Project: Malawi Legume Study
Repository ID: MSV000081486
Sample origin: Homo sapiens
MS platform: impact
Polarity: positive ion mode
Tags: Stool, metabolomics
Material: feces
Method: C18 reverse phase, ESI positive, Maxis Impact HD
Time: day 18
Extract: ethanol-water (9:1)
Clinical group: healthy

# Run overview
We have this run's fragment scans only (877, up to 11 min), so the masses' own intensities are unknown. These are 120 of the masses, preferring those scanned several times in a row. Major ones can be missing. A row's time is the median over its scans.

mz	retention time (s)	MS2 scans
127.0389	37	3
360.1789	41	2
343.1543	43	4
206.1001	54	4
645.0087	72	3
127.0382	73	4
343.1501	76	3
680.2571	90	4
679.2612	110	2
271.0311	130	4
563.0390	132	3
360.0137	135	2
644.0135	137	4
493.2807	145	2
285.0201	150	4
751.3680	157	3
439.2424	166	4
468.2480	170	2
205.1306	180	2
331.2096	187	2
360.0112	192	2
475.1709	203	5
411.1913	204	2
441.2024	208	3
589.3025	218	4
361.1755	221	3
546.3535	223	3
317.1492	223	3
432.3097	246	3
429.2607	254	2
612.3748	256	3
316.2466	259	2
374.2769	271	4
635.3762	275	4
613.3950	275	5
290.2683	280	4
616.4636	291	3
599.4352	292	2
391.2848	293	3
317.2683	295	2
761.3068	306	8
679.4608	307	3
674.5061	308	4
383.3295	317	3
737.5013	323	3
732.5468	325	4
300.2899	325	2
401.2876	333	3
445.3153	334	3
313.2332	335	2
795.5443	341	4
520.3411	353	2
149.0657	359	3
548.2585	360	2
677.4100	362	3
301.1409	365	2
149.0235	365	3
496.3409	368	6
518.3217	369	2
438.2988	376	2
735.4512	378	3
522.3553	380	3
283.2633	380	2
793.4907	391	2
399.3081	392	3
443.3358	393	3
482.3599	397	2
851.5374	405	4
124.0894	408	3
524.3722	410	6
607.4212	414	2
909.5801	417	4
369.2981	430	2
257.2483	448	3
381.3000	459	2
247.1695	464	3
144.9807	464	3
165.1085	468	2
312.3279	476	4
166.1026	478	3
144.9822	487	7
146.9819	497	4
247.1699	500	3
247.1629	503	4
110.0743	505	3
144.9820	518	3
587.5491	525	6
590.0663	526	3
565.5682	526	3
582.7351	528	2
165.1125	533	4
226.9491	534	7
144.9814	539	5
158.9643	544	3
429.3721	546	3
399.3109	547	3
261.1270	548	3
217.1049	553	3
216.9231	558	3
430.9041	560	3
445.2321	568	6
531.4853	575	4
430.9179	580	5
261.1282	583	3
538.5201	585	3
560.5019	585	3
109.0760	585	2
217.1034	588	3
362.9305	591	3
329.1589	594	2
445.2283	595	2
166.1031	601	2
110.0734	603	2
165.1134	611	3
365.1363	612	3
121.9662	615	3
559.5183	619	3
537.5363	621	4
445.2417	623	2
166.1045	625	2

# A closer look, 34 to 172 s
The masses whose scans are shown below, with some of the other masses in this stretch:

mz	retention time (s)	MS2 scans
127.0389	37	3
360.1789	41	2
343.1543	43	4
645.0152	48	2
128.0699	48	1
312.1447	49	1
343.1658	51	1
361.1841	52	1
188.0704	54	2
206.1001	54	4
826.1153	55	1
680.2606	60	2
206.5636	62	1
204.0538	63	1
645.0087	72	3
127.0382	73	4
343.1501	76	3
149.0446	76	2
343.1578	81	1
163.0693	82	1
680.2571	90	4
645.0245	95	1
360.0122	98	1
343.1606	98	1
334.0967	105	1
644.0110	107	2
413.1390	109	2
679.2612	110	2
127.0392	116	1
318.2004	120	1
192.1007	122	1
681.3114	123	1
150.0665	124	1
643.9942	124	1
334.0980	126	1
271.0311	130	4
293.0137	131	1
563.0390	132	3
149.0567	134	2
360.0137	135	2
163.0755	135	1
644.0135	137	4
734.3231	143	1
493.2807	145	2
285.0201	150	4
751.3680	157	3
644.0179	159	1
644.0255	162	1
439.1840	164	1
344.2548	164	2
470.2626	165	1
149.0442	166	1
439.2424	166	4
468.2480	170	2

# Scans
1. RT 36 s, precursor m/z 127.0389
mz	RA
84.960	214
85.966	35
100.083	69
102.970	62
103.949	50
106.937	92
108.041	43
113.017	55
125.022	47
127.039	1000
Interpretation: Best ion formula, uncertain: C6H7O3+.

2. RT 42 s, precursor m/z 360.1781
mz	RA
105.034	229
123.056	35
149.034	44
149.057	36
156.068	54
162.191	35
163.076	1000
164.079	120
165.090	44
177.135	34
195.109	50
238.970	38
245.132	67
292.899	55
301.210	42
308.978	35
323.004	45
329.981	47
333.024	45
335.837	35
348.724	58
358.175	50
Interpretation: Composition C20H26NO5+; not identified further. This scan alone may not settle the call. Confidence 0.90.
Peaks: 105.034 C7H5O+; 163.076 C10H11O2+; 245.132 C19H17+

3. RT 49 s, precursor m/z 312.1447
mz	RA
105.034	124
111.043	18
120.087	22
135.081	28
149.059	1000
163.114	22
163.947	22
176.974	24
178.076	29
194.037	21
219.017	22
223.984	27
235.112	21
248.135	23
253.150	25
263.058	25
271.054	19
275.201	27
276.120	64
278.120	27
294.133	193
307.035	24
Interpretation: C15H22NO6+; most likely C15H21NO6 as [M+H]+. No structure assigned. This scan alone may not settle the call. Confidence 0.84.
Peaks: 105.034 C7H5O+; 149.059 C9H9O2+; 294.133 C15H20NO5+

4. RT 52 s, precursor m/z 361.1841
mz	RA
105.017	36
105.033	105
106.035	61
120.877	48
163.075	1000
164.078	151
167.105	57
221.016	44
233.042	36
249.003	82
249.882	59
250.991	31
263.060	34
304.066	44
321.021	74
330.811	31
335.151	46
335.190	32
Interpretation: Tentatively Di(propylene glycol) dibenzoate, CC(COCC(C)OC(=O)c1ccccc1)OC(=O)c1ccccc1 or a related isomer (C20H22O5, [M+NH4]+). Confidence 0.58. Class: Benzene and substituted derivatives. The selected precursor is its M+1 isotope peak.

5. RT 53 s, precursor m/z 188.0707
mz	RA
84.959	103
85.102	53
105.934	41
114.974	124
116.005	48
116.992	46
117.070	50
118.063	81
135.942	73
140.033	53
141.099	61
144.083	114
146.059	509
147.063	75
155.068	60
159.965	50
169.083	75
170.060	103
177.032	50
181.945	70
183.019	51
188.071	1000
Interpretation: Composition C11H10NO2+; not identified further.

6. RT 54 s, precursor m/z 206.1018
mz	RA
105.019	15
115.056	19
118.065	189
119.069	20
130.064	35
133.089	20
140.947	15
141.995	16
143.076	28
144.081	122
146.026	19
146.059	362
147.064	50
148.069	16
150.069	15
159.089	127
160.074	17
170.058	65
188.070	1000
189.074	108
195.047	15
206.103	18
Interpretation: By mass alone: 144.081 C10H10N+.

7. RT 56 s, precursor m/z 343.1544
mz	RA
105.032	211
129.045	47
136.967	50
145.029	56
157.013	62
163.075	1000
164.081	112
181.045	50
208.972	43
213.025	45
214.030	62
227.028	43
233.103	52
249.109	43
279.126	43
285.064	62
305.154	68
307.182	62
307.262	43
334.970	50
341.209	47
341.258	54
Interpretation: [M+H]+ of C20H22O5; best candidate, uncertain: Di(propylene glycol) dibenzoate, CC(COCC(C)OC(=O)c1ccccc1)OC(=O)c1ccccc1. Confidence 0.51.
Peaks: 145.029 C9H5O2+; 157.013 C6H5O5+; 163.075 C10H11O2+
Ranked candidates for C20H22O5 [M+H]+: Di(propylene glycol) dibenzoate, CC(COCC(C)OC(=O)c1ccccc1)OC(=O)c1ccccc1 (51%); 2-(2-benzoyloxypropoxy)propyl benzoate, CC(COC(=O)c1ccccc1)OCC(C)OC(=O)c1ccccc1 (8%); 3-(3-benzoyloxypropoxy)propyl benzoate, O=C(OCCCOCCCOC(=O)c1ccccc1)c1ccccc1 (7%); none of these (34%)

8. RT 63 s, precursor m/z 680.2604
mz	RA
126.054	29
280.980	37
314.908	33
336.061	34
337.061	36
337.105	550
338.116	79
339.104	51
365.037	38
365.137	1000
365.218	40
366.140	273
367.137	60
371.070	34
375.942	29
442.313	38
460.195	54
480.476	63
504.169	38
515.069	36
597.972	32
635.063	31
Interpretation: Formula candidates: C32H42NO15+ 0.08.

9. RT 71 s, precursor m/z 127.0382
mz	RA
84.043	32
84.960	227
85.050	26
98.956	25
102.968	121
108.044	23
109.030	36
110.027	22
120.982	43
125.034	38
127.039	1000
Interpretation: Reads as inorganic or metal-containing ion. Confidence 0.80.

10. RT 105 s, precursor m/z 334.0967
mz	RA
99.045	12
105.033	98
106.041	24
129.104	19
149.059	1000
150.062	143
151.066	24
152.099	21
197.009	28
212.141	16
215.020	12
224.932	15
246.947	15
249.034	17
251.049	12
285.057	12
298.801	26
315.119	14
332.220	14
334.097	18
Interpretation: Unknown.

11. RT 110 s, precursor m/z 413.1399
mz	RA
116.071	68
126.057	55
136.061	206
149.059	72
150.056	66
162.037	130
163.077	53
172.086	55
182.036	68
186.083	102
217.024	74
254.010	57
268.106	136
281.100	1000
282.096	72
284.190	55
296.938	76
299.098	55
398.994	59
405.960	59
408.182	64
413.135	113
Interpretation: [M+H]+ of C15H20N6O8; best candidate, uncertain: N6-Threonylcarbamoyladenosine, CC(O)C(NC(=O)Nc1ncnc2c1ncn2C1OC(CO)C(O)C1O)C(=O)O. Confidence 0.51. Class: Purine nucleosides.
Peaks: 116.071 C5H10NO2+; 149.059 C9H9O2+; 150.056 C8H8NO2+; 172.086 C10H10N3+; 281.100 C10H13N6O4+; 299.098 C11H15N4O6+
Ranked candidates for C15H20N6O8 [M+H]+: N6-Threonylcarbamoyladenosine, CC(O)C(NC(=O)Nc1ncnc2c1ncn2C1OC(CO)C(O)C1O)C(=O)O (51%); CC(O)C(NC(=O)Nc1ncnc2c1ncn2C1(CO)OCC(O)C1O)C(=O)O (9%); CC(O)C(NC(=O)Nc1ncnc2c1ncn2C1(O)COC(CO)C1O)C(=O)O (6%); none of these (34%)

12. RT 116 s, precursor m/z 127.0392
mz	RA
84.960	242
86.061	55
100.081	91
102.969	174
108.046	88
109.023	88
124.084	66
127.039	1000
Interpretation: Best ion formula, uncertain: C6H7O3+. The call may need more than this one scan.

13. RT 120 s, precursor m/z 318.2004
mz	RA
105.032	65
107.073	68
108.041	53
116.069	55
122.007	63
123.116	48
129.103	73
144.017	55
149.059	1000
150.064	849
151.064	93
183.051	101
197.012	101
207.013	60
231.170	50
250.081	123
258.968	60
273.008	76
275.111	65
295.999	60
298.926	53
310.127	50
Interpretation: Best ion formula, uncertain: C14H28N3O5+. This scan alone may not settle the call. Confidence 0.74.
Peaks: 116.069 C5H10NO2+; 123.116 C9H15+; 129.103 C6H13N2O+; 149.059 C9H9O2+; 231.170 C11H23N2O3+
Ranked candidates for C14H27N3O5 [M+H]+: Ser-Val-Leu, CC(C)CC(NC(=O)C(NC(=O)C(N)CO)C(C)C)C(=O)O (20%); Ser-Val-Ile, CCC(C)C(NC(=O)C(NC(=O)C(N)CO)C(C)C)C(=O)O (9%); Ser-Leu-Val, CC(C)CC(NC(=O)C(N)CO)C(=O)NC(C(=O)O)C(C)C (5%); Leu-Ser-Val, CC(C)CC(N)C(=O)NC(CO)C(=O)NC(C(=O)O)C(C)C (3%); none of these (63%)

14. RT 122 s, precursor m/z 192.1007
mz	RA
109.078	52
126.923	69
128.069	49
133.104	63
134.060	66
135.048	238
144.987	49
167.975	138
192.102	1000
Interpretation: Best ion formula, uncertain: C11H14NO2+. This scan alone may not settle the call.

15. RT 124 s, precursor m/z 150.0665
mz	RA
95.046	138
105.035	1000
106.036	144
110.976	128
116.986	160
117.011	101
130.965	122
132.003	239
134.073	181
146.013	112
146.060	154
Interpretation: Best ion formula, uncertain: C6H13O2S+. The selected precursor is its M+1 isotope peak.

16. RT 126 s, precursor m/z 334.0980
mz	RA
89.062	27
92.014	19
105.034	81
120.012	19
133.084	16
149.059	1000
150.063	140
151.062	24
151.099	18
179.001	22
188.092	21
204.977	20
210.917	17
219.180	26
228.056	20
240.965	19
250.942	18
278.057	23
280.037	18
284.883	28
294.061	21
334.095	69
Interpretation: Unknown.

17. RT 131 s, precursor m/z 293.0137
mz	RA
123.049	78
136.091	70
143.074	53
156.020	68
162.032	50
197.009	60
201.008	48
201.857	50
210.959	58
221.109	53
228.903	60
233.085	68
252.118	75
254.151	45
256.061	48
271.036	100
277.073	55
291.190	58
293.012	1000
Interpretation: Best ion formula, uncertain: C9H10N4NaO2S2+. This scan alone may not settle the call.

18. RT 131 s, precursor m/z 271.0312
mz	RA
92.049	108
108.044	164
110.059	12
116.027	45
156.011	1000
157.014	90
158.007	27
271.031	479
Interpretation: C9H10N4O2S2, seen as [M+H]+. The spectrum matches sulfamethizole, Cc1nnc(NS(=O)(=O)c2ccc(N)cc2)s1 (MSI level 2). Compound class: Benzenoids / Benzene and substituted derivatives.
Peaks: 92.049 C6H6N+ from *c1ccc(N)cc1; 108.044 C6H6NO+; 116.027 C3H6N3S+; 156.011 C6H6NO2S+ from *S(=O)(=O)c1ccc(N)cc1; 271.031 C9H11N4O2S2+ precursor

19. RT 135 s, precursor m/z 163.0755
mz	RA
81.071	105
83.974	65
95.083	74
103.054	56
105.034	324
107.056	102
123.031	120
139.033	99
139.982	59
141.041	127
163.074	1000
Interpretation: C10H11O2+; most likely C10H10O2 as [M+H]+. No structure assigned.

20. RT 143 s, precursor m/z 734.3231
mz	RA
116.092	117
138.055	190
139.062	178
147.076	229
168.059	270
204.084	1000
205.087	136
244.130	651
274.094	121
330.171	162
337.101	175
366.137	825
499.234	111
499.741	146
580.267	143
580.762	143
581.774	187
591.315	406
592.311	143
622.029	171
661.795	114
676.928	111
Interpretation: Best ion formula, uncertain: C28H52N3O19+. Confidence 0.56.
Peaks: 138.055 C7H8NO2+; 147.076 C5H11N2O3+; 244.130 C10H18N3O4+; 274.094 C11H16NO7+; 330.171 C19H24NO4+; 591.315 C27H47N2O12+; 592.311 C26H46N3O12+
Ranked candidates for C28H48N2O19 [M+NH4]+: CC(=O)NC1C(O)OC(CO)C(O)C1OC1OC(C)C(OC2OC(CO)C(O)C(OC3OC(C)C(O)C(O)C3O)C2NC(C)=O)C(O)C1O (14%); CC(=O)NC1C(OC2C(O)C(C)OC(OC3C(O)C(CO)OC(O)C3NC(C)=O)C2O)OC(CO)C(OC2OC(C)C(O)C(O)C2O)C1O (9%); CC(=O)NC1C(O)OC(CO)C(O)C1OC1OC(C)C(O)C(OC2OC(CO)C(O)C(OC3OC(C)C(O)C(O)C3O)C2O)C1NC(C)=O (8%); CC(=O)NC1C(OC2C(NC(C)=O)C(O)OC(CO)C2OC2OC(C)C(O)C(O)C2OC2OC(C)C(O)C(O)C2O)OC(CO)C(O)C1O (8%); CC(=O)NC1C(O)OC(CO)C(O)C1OC1OC(C)C(O)C(OC2OC(COC3OC(C)C(O)C(O)C3O)C(O)C(O)C2O)C1NC(C)=O (3%); none of these (58%)

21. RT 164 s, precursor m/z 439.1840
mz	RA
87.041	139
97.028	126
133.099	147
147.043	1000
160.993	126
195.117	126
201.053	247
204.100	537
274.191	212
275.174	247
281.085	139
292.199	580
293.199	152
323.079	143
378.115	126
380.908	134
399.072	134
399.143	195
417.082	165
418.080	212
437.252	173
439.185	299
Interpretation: Best ion formula, uncertain: C24H27N2O6+. This scan alone may not settle the call.

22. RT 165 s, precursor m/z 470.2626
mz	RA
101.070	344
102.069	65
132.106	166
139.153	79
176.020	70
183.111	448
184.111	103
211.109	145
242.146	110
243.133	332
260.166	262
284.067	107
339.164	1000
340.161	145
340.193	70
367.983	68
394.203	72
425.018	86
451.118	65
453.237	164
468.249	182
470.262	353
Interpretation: C26H36N3O5+; most likely C26H35N3O5 as [M+H]+. No structure assigned. This scan alone may not settle the call. Confidence 0.89.
Peaks: 101.070 C4H9N2O+; 211.109 C10H15N2O3+; 243.133 C11H19N2O4+; 260.166 C16H22NO2+; 284.067 C14H10N3O4+; 340.193 C21H26NO3+; 394.203 C24H28NO4+; 453.237 C26H33N2O5+; 470.262 C26H36N3O5+ precursor
Ranked candidates for C26H35N3O5 [M+H]+: COc1cc(C=CC(=O)NCCCCNCCCNC(=O)CCc2ccc(O)cc2)ccc1O (in silico) (11%); COc1cc(C=CC(=O)NCCCNCCCCNC(=O)CCc2ccc(O)cc2)ccc1O (in silico) (6%); none of these (83%)

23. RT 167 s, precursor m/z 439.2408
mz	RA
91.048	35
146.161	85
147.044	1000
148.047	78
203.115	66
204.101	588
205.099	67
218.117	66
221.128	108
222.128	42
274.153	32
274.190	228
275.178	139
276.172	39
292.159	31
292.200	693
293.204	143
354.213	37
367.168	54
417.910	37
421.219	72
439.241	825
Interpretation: Tentatively Dicoumaroyl Spermidine, O=C(C=Cc1ccc(O)cc1)NCCCCNCCCNC(=O)C=Cc1ccc(O)cc1 or a related isomer (C25H31N3O4, [M+H]+). The selected precursor is its M+1 isotope peak. Confidence 0.55.

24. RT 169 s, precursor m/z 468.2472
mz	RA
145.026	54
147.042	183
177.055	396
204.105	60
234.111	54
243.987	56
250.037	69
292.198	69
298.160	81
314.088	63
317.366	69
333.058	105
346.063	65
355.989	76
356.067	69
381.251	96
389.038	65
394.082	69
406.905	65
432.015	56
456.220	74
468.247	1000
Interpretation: Composition C26H34N3O5+; not identified further. This scan alone may not settle the call.

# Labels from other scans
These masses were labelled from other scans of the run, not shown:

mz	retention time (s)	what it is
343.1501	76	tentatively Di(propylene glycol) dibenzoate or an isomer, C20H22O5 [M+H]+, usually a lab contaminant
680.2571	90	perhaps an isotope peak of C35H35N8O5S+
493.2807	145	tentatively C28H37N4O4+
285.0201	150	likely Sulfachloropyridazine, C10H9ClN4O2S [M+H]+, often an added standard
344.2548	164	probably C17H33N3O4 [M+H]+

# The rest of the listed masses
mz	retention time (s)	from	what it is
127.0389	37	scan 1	tentatively C6H7O3+
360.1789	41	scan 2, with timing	probably [M+NH4]+ of the molecule that gives 343.1543 (tentatively Di(propylene glycol) dibenzoate), usually a lab contaminant
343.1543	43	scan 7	tentatively Di(propylene glycol) dibenzoate, C20H22O5 [M+H]+, usually a lab contaminant
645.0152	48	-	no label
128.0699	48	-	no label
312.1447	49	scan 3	probably C15H21NO6 [M+H]+
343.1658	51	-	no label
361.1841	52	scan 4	perhaps an isotope peak of C20H26NO5+
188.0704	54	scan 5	probably C11H10NO2+
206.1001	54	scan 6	no label
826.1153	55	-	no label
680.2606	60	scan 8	no label
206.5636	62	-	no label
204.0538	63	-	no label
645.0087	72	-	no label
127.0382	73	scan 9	probably an inorganic or metal-containing ion
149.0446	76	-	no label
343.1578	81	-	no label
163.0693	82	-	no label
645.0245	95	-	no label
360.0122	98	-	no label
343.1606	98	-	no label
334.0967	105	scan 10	no label
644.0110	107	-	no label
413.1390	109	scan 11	tentatively N6-Threonylcarbamoyladenosine, C15H20N6O8 [M+H]+
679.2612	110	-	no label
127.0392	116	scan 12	tentatively C6H7O3+
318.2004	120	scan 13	tentatively C14H28N3O5+
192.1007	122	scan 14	tentatively C11H14NO2+
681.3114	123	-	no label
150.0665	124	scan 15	perhaps an isotope peak of C6H13O2S+
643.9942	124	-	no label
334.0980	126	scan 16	no label
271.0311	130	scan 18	putatively sulfamethizole, C9H10N4O2S2 [M+H]+, often an added standard
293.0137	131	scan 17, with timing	probably [M+Na]+ of the molecule that gives 271.0311 (putatively sulfamethizole), often an added standard
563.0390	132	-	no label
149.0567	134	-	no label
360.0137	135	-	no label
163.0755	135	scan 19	probably C10H10O2 [M+H]+
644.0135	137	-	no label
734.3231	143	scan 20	tentatively C28H52N3O19+
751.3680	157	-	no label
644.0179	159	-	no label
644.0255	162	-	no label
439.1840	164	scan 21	tentatively C24H27N2O6+
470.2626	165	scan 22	probably C26H35N3O5 [M+H]+
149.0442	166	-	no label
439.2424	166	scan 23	perhaps an isotope peak of C25H32N3O4+
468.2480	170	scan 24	probably C26H34N3O5+

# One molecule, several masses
- At 43 s, 2 masses probably come from one molecule, tentatively Di(propylene glycol) dibenzoate (C20H22O5), usually a lab contaminant: 343.1543 [M+H]+ and 360.1789 [M+NH4]+.
- At 130 s, 2 masses probably come from one molecule, putatively sulfamethizole (C9H10N4O2S2), often an added standard: 271.0311 [M+H]+ and 293.0137 [M+Na]+.